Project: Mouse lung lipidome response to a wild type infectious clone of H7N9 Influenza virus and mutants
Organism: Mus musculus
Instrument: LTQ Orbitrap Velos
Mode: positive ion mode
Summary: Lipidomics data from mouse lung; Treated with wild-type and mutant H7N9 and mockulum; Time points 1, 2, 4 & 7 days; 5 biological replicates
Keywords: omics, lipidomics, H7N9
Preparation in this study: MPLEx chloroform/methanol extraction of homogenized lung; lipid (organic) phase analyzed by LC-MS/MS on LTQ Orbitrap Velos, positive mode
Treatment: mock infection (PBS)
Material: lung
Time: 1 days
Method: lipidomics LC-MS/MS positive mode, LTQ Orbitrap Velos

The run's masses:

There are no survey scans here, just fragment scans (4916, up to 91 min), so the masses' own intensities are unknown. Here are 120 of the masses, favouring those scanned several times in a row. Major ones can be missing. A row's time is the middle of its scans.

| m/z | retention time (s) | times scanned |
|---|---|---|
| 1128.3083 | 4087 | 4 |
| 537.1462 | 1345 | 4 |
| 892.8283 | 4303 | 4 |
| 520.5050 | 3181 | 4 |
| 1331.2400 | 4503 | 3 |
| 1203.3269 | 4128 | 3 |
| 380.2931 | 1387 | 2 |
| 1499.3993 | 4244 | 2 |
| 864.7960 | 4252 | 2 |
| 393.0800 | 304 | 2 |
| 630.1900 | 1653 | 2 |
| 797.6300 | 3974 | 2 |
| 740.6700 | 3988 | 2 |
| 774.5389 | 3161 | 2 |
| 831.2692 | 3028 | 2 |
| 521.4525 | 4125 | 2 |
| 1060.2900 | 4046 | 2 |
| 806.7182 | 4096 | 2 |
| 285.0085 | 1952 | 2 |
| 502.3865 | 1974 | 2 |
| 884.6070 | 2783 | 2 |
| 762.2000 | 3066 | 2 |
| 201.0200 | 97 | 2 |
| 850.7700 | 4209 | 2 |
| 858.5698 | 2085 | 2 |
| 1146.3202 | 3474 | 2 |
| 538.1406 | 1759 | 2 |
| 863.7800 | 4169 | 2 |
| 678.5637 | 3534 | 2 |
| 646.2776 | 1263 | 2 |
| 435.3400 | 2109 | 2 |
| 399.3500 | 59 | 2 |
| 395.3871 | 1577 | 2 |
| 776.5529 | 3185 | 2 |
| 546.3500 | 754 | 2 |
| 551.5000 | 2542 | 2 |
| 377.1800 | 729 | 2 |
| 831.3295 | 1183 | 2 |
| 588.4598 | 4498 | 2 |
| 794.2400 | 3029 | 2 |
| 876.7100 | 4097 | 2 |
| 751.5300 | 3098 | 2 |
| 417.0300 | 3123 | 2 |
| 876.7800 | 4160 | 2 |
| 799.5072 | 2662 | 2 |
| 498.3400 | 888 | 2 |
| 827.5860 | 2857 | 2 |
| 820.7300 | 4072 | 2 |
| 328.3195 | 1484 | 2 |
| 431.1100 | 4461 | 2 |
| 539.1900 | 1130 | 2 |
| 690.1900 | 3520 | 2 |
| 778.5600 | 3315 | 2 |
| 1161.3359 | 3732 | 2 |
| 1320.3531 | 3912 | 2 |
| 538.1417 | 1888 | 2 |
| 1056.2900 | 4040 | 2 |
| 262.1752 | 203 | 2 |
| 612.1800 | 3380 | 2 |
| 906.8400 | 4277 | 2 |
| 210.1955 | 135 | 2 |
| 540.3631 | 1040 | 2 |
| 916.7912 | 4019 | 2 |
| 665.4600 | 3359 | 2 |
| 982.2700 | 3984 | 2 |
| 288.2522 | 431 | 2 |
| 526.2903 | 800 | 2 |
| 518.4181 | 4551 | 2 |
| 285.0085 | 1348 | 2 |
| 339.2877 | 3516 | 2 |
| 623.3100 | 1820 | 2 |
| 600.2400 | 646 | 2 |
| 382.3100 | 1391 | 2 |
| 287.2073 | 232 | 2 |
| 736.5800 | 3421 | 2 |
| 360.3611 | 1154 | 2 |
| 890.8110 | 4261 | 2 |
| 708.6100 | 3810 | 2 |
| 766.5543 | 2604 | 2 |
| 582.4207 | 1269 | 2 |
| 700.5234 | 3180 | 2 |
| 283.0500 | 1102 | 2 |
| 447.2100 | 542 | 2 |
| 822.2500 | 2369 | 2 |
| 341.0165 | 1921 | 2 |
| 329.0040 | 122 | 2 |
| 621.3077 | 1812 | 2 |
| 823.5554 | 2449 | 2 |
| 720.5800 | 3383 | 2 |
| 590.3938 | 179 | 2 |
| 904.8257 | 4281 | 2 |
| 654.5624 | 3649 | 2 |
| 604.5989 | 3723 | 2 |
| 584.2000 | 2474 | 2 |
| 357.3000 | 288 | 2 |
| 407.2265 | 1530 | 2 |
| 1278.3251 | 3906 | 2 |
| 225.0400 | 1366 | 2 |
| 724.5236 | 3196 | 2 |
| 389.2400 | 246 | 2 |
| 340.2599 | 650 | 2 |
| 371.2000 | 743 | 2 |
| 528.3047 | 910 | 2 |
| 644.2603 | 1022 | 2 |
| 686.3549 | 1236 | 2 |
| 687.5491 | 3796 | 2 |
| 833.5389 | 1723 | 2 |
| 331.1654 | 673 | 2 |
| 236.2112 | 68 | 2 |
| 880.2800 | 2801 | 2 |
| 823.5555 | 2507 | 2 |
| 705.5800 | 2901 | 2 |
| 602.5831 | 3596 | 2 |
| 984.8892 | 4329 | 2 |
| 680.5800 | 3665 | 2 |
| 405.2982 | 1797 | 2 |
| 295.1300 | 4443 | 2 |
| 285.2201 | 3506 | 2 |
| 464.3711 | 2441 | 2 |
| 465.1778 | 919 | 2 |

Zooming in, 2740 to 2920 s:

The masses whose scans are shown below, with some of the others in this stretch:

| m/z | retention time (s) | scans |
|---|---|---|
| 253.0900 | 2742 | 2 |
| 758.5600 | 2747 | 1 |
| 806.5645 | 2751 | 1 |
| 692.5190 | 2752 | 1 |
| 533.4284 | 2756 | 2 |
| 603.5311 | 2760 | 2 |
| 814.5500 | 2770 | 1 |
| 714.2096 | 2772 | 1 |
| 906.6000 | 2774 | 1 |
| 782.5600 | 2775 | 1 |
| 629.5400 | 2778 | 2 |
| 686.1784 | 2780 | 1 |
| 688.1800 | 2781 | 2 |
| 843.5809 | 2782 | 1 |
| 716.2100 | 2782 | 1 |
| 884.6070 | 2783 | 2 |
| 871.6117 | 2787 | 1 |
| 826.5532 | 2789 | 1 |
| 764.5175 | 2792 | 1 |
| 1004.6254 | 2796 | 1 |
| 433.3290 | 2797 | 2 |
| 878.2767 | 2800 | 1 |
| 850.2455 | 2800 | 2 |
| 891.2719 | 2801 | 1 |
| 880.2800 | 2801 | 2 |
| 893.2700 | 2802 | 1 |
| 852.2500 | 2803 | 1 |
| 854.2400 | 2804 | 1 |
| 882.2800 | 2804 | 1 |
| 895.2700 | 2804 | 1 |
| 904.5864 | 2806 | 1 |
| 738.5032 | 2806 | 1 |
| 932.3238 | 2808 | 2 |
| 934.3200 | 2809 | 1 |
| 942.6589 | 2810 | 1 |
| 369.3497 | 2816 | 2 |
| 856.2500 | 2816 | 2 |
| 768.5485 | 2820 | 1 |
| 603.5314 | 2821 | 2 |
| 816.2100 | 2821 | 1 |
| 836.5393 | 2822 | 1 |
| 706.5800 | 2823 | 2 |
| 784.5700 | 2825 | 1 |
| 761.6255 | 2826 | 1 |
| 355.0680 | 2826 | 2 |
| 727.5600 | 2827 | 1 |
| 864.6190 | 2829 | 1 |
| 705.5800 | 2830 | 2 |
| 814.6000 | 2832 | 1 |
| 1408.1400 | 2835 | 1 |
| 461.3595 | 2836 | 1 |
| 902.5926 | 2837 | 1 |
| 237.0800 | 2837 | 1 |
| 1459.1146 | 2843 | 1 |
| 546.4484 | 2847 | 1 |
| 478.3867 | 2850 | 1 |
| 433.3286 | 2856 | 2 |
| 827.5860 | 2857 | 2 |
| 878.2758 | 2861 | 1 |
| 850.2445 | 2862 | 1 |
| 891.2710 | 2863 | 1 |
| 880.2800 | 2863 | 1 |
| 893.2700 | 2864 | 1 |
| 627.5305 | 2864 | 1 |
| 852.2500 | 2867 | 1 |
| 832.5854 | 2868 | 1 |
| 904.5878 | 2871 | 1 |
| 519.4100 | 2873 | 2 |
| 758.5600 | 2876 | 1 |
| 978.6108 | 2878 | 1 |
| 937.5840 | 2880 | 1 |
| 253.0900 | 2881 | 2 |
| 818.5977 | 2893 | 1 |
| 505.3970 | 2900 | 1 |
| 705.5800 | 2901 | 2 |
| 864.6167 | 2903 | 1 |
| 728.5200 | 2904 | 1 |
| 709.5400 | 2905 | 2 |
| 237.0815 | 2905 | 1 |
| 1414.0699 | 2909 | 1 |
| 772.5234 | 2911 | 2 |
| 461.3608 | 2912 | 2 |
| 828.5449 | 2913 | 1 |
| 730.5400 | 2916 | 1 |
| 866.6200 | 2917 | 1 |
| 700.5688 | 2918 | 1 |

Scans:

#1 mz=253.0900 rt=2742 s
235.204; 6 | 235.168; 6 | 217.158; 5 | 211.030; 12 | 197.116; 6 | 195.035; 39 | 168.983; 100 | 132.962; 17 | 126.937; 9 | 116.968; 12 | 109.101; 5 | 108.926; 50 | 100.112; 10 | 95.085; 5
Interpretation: By mass alone: 109.101 C8H13+.

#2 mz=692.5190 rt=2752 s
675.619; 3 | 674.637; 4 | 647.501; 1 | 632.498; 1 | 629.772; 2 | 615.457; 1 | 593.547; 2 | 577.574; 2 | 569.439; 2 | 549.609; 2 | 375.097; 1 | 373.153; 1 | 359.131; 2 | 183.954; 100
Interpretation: Ion formula probably C37H75NO8P+. Much of the strong signal is not assigned to this ion.

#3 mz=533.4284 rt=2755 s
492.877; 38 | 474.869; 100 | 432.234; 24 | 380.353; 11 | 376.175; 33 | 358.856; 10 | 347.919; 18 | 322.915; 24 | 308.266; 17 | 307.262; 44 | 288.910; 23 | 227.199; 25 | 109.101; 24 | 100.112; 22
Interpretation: Ion formula probably C32H57N2O4+. This scan alone may not settle the call.

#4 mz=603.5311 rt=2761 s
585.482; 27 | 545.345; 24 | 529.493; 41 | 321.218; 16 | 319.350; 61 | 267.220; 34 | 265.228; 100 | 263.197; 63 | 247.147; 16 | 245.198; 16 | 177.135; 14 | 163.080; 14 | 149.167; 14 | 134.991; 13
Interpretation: Ion formula probably C39H71O4+.

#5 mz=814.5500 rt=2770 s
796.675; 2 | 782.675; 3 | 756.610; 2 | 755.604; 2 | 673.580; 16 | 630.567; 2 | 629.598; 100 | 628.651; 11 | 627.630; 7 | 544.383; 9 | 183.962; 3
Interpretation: Ion formula probably C42H82NNaO10P+. Class: Glycerophospholipids. Another ion of the same compound would help confirm this.
Assigned peaks:
629.598: C39H82O3P+

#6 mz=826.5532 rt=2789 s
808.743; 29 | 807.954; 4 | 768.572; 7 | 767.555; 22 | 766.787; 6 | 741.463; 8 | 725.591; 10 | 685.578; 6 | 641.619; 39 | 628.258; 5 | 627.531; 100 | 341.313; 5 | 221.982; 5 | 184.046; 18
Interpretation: Ion formula probably C45H81NO10P+.
Assigned peaks:
767.555: C44H80O8P+ loss of CHNO2
641.619: C44H81O2+
627.531: C41H71O4+

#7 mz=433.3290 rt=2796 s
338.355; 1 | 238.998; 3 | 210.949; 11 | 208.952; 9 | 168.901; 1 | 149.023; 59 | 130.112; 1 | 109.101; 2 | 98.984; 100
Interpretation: Ion formula probably C27H45O4+. Much of the strong signal is not assigned to this ion.

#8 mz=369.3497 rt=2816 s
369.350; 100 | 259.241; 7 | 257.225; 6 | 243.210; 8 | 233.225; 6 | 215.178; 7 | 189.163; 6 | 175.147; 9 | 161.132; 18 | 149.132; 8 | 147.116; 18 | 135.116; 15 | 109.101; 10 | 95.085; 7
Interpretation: Composition C27H45+; not identified further.
Assigned peaks:
369.350: precursor
259.241: C19H31+
257.225: C19H29+
243.210: C18H27+
233.225: C17H29+
215.178: C16H23+
189.163: C14H21+
175.147: C13H19+
161.132: C12H17+
149.132: C11H17+
147.116: C11H15+
135.116: C10H15+
109.101: C8H13+
95.085: C7H11+

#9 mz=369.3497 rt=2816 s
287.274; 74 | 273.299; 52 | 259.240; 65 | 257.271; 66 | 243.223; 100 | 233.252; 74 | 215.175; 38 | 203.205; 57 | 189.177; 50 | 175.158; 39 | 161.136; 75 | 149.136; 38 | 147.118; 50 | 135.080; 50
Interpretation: Composition C27H45+; not identified further. This scan alone may not settle the call. Much of the strong signal is not assigned to this ion.

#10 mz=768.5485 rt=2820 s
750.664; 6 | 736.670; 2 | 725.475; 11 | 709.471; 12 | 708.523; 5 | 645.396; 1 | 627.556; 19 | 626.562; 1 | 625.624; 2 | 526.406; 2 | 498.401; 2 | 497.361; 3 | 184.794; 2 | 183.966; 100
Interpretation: Ion formula probably C43H79NO8P+. This scan alone may not settle the call.

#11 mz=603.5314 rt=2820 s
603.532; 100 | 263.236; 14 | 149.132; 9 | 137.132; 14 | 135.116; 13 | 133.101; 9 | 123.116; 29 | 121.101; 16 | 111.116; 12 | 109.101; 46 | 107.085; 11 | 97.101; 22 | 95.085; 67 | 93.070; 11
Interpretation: Likely formula C39H72O5 ([M+H-H2O]+, ion C39H71O4+).
Assigned peaks:
603.532: precursor
263.236: C18H31O+
149.132: C11H17+
137.132: C10H17+
135.116: C10H15+
133.101: C10H13+
123.116: C9H15+
121.101: C9H13+
111.116: C8H15+
109.101: C8H13+
107.085: C8H11+
97.101: C7H13+
95.085: C7H11+
93.070: C7H9+

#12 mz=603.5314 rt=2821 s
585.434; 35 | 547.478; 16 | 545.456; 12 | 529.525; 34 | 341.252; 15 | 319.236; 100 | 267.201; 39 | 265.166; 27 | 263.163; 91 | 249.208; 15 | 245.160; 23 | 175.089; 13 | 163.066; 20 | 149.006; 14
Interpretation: Composition C39H71O4+; not identified further. This scan alone may not settle the call.

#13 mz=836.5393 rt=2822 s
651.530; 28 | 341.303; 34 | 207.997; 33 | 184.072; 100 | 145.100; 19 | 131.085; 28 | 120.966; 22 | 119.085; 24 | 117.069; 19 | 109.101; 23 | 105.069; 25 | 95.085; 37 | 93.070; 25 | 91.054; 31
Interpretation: Lipid PS 40:6 (C46H78NO10P, [M+H]+); chains and positions are not fixed.
Assigned peaks:
341.303: C21H41O3+
184.072: C5H15NO4P+
145.100: C11H13+
131.085: C10H11+
119.085: C9H11+
117.069: C9H9+
109.101: C8H13+
105.069: C8H9+
95.085: C7H11+
93.070: C7H9+
91.054: C7H7+

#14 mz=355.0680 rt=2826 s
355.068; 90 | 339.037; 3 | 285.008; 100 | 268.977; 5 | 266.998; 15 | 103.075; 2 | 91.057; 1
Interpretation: Reads as siloxane background ion.

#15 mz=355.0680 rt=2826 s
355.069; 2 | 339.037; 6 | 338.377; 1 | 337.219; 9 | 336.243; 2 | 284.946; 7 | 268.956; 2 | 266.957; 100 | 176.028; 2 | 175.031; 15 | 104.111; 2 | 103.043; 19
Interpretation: Reads as siloxane background ion. This scan alone may not settle the call.

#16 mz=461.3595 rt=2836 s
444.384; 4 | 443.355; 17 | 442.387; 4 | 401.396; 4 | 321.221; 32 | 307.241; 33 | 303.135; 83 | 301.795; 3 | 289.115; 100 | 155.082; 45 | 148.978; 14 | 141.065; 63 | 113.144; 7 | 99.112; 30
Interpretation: Composition C29H49O4+; not identified further. This scan alone may not settle the call. Much of the strong signal is not assigned to this ion.

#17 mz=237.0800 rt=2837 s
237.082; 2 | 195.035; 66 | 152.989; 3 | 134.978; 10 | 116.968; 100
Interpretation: Reads as inorganic or metal-containing ion.

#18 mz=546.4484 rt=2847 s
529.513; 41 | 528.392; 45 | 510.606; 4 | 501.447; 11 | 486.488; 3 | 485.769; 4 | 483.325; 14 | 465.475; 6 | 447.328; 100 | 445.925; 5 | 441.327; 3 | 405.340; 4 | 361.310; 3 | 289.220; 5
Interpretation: Ion formula probably C34H60NO4+. This scan alone may not settle the call. Much of the strong signal is not assigned to this ion.

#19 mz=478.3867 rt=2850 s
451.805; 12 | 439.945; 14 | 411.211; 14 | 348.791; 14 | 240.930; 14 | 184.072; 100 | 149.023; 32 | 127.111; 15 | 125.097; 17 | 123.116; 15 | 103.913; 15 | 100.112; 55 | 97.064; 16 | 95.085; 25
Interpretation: By mass alone: 127.111 C8H15O+, 123.116 C9H15+, 100.112 C6H14N+, 97.064 C6H9O+, 95.085 C7H11+.

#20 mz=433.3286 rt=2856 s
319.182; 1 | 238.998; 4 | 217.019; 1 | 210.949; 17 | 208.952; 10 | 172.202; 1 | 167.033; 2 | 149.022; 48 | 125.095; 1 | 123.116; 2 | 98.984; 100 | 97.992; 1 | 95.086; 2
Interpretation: Ion formula probably C27H45O4+. Much of the strong signal is not assigned to this ion.

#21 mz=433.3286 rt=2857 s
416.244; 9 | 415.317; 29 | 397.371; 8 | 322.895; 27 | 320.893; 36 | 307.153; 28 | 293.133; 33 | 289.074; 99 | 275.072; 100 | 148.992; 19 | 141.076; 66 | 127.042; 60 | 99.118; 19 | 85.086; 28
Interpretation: Ion formula probably C27H45O4+. Much of the strong signal is not assigned to this ion.

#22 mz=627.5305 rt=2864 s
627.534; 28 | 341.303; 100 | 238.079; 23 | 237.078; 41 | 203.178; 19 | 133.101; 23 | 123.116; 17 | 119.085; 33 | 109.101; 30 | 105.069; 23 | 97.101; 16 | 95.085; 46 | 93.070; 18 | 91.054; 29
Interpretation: Ion formula probably C41H71O4+.
Assigned peaks:
627.534: precursor
341.303: C21H41O3+
203.178: C15H23+
133.101: C10H13+
123.116: C9H15+
119.085: C9H11+
109.101: C8H13+
105.069: C8H9+
97.101: C7H13+
95.085: C7H11+
93.070: C7H9+
91.054: C7H7+

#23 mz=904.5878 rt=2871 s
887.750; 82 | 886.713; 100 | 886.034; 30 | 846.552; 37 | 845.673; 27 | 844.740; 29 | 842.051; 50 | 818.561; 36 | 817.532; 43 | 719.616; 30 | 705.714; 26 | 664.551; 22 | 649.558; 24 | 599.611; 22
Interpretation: Ion formula probably C47H87NO13P+.

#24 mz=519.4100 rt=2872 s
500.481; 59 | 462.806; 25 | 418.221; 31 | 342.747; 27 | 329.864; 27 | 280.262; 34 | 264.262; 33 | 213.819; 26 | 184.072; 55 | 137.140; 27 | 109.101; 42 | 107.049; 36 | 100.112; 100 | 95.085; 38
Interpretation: By mass alone: 109.101 C8H13+, 107.049 C7H7O+, 100.112 C6H14N+, 95.085 C7H11+.

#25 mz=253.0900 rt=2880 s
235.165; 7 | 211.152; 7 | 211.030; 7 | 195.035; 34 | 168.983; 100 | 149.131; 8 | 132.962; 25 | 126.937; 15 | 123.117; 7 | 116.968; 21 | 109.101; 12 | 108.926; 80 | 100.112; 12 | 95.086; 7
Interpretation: By mass alone: 149.131 C11H17+, 123.117 C9H15+, 109.101 C8H13+, 95.086 C7H11+.

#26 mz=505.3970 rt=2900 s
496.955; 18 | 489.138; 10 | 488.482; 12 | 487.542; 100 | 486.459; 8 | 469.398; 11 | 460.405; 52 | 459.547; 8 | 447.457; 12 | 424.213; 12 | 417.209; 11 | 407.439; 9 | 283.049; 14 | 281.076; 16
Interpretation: Ion formula probably C30H53N2O4+. This scan alone may not settle the call. Much of the strong signal is not assigned to this ion.

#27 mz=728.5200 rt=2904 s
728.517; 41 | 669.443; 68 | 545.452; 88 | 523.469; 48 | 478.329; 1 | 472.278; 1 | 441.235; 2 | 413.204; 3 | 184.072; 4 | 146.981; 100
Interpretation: Likely formula C38H76NO8P ([M+Na]+, ion C38H76NNaO8P+). Class: Glycerophospholipids.
Assigned peaks:
728.517: precursor
669.443: C35H67NaO8P+ loss of C3H9N
146.981: C2H5NaO4P+

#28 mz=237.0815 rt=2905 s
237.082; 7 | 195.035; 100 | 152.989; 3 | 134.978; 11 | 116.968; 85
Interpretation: Reads as inorganic or metal-containing ion.

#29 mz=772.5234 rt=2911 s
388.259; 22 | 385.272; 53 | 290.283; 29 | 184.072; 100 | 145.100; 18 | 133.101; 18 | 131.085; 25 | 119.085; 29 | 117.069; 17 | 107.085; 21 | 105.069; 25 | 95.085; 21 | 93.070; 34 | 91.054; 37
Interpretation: Composition C45H75NO7P+; not identified further.
Assigned peaks:
388.259: C20H39NO4P+
385.272: C25H37O3+
290.283: C20H36N+
184.072: C5H15NO4P+
145.100: C11H13+
133.101: C10H13+
131.085: C10H11+
119.085: C9H11+
117.069: C9H9+
107.085: C8H11+
105.069: C8H9+
95.085: C7H11+
93.070: C7H9+
91.054: C7H7+

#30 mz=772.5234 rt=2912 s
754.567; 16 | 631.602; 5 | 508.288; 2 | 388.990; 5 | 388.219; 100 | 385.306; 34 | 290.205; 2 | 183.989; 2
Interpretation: Composition C45H75NO7P+; not identified further. Class: Glycerophospholipids. This scan alone may not settle the call.

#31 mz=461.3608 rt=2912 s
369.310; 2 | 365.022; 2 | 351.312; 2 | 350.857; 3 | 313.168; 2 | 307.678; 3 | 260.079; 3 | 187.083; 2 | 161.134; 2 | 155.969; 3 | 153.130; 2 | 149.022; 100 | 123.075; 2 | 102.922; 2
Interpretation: Ion formula probably C29H49O4+. Class: Benzene and substituted derivatives. This scan alone may not settle the call.
Structure candidates for C29H48O4 [M+H]+, most likely first:
1-O-decyl 2-O-undecyl benzene-1,2-dicarboxylate, CCCCCCCCCCCOC(=O)c1ccccc1C(=O)OCCCCCCCCCC (0.23)
1-O-decyl 2-O-(9-methyldecyl) benzene-1,2-dicarboxylate, CCCCCCCCCCOC(=O)c1ccccc1C(=O)OCCCCCCCCC(C)C (0.05)
CCCCCCCCCCCCCCOC(=O)c1ccccc1C(=O)OC(C)CCC(C)C (0.03)
2-O-(8-methylnonyl) 1-O-undecyl benzene-1,2-dicarboxylate, CCCCCCCCCCCOC(=O)c1ccccc1C(=O)OCCCCCCCC(C)C (0.03)
none of these (0.66)
Assigned peaks:
149.022: C8H5O3+

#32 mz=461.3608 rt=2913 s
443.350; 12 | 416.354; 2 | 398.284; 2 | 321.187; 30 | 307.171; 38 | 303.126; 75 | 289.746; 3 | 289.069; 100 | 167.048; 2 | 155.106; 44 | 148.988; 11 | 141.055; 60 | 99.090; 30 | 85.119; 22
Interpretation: Ion formula probably C29H49O4+. This scan alone may not settle the call. Much of the strong signal is not assigned to this ion.

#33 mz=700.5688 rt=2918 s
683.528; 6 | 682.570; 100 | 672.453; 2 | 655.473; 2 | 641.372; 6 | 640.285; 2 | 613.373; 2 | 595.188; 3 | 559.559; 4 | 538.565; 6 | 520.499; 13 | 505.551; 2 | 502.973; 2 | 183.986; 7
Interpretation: Ion formula probably C40H78NO8+. Much of the strong signal is not assigned to this ion.

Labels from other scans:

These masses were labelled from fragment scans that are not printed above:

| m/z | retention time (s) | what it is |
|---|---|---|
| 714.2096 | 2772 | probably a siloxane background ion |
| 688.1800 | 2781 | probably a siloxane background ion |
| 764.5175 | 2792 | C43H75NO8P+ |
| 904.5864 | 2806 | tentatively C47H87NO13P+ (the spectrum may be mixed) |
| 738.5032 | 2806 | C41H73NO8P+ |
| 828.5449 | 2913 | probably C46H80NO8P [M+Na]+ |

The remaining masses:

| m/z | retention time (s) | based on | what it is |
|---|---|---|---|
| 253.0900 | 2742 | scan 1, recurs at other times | unlabelled (perhaps background, or a peak's tail) |
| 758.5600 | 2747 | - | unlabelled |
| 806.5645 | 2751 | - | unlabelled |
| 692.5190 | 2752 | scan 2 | tentatively C37H75NO8P+ (the spectrum may be mixed) |
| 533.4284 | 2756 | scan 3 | tentatively C32H57N2O4+ |
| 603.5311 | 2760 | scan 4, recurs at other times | tentatively C39H71O4+ (perhaps background, or a peak's tail) |
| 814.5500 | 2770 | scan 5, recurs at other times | tentatively C42H82NNaO10P+ (perhaps background, or a peak's tail) |
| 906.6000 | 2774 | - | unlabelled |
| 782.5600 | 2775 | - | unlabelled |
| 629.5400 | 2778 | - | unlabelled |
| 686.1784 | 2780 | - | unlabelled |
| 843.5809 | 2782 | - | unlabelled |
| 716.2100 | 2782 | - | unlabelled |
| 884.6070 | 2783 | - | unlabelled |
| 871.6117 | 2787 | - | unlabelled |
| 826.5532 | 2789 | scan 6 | tentatively C45H81NO10P+ |
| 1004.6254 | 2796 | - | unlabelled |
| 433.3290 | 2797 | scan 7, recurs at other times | tentatively C27H45O4+ (the spectrum may be mixed) (perhaps background, or a peak's tail) |
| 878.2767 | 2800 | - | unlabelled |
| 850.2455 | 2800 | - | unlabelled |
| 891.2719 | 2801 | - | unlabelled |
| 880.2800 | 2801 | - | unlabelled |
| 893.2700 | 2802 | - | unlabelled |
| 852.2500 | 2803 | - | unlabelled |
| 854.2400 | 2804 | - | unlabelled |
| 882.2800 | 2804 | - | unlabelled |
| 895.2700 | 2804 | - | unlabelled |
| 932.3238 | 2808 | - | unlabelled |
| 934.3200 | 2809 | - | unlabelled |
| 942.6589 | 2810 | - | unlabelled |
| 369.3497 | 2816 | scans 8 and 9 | C27H45+ |
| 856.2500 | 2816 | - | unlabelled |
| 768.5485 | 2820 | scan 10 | tentatively C43H79NO8P+ |
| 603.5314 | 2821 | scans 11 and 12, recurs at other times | probably C39H72O5 [M+H-H2O]+ (perhaps background, or a peak's tail) |
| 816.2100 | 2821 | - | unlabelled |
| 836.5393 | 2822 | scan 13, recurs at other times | PS 40:6, C46H78NO10P [M+H]+ (perhaps background, or a peak's tail) |
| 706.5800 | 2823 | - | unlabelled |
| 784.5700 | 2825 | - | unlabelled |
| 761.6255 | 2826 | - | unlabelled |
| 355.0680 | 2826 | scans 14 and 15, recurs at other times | probably a siloxane background ion (perhaps background, or a peak's tail) |
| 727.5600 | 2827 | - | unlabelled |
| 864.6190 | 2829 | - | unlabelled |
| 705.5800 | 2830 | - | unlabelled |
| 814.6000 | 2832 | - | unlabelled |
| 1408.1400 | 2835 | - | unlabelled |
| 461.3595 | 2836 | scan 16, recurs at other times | probably C29H49O4+ (the spectrum may be mixed) (perhaps background, or a peak's tail) |
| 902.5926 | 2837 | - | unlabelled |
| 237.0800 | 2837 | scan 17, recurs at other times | probably an inorganic or metal-containing ion (perhaps background, or a peak's tail) |
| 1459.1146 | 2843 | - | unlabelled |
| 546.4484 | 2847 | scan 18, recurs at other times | tentatively C34H60NO4+ (the spectrum may be mixed) (perhaps background, or a peak's tail) |
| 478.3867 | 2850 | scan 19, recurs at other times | unlabelled (perhaps background, or a peak's tail) |
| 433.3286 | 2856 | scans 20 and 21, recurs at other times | tentatively C27H45O4+ (the spectrum may be mixed) (perhaps background, or a peak's tail) |
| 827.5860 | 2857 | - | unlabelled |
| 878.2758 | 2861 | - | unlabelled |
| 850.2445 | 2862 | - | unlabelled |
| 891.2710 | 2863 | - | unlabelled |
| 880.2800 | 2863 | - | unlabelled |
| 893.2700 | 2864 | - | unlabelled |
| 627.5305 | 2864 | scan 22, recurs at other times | tentatively C41H71O4+ (perhaps background, or a peak's tail) |
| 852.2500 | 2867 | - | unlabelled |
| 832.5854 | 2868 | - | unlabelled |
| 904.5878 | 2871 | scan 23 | tentatively C47H87NO13P+ |
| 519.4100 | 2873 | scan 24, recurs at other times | unlabelled (perhaps background, or a peak's tail) |
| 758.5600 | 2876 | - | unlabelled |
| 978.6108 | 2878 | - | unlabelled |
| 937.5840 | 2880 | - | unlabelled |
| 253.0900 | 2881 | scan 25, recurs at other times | unlabelled (perhaps background, or a peak's tail) |
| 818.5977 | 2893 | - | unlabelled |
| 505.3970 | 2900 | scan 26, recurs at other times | tentatively C30H53N2O4+ (the spectrum may be mixed) (perhaps background, or a peak's tail) |
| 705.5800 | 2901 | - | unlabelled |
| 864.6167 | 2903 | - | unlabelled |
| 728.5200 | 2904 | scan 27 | probably C38H76NO8P [M+Na]+ |
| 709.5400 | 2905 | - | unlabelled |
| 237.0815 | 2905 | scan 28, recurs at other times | probably an inorganic or metal-containing ion (perhaps background, or a peak's tail) |
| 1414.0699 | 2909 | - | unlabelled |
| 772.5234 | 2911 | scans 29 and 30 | C45H75NO7P+ |
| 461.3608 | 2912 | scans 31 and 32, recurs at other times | tentatively C29H49O4+ (perhaps background, or a peak's tail) |
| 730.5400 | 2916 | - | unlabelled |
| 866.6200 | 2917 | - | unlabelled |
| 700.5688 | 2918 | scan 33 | tentatively C40H78NO8+ (the spectrum may be mixed) |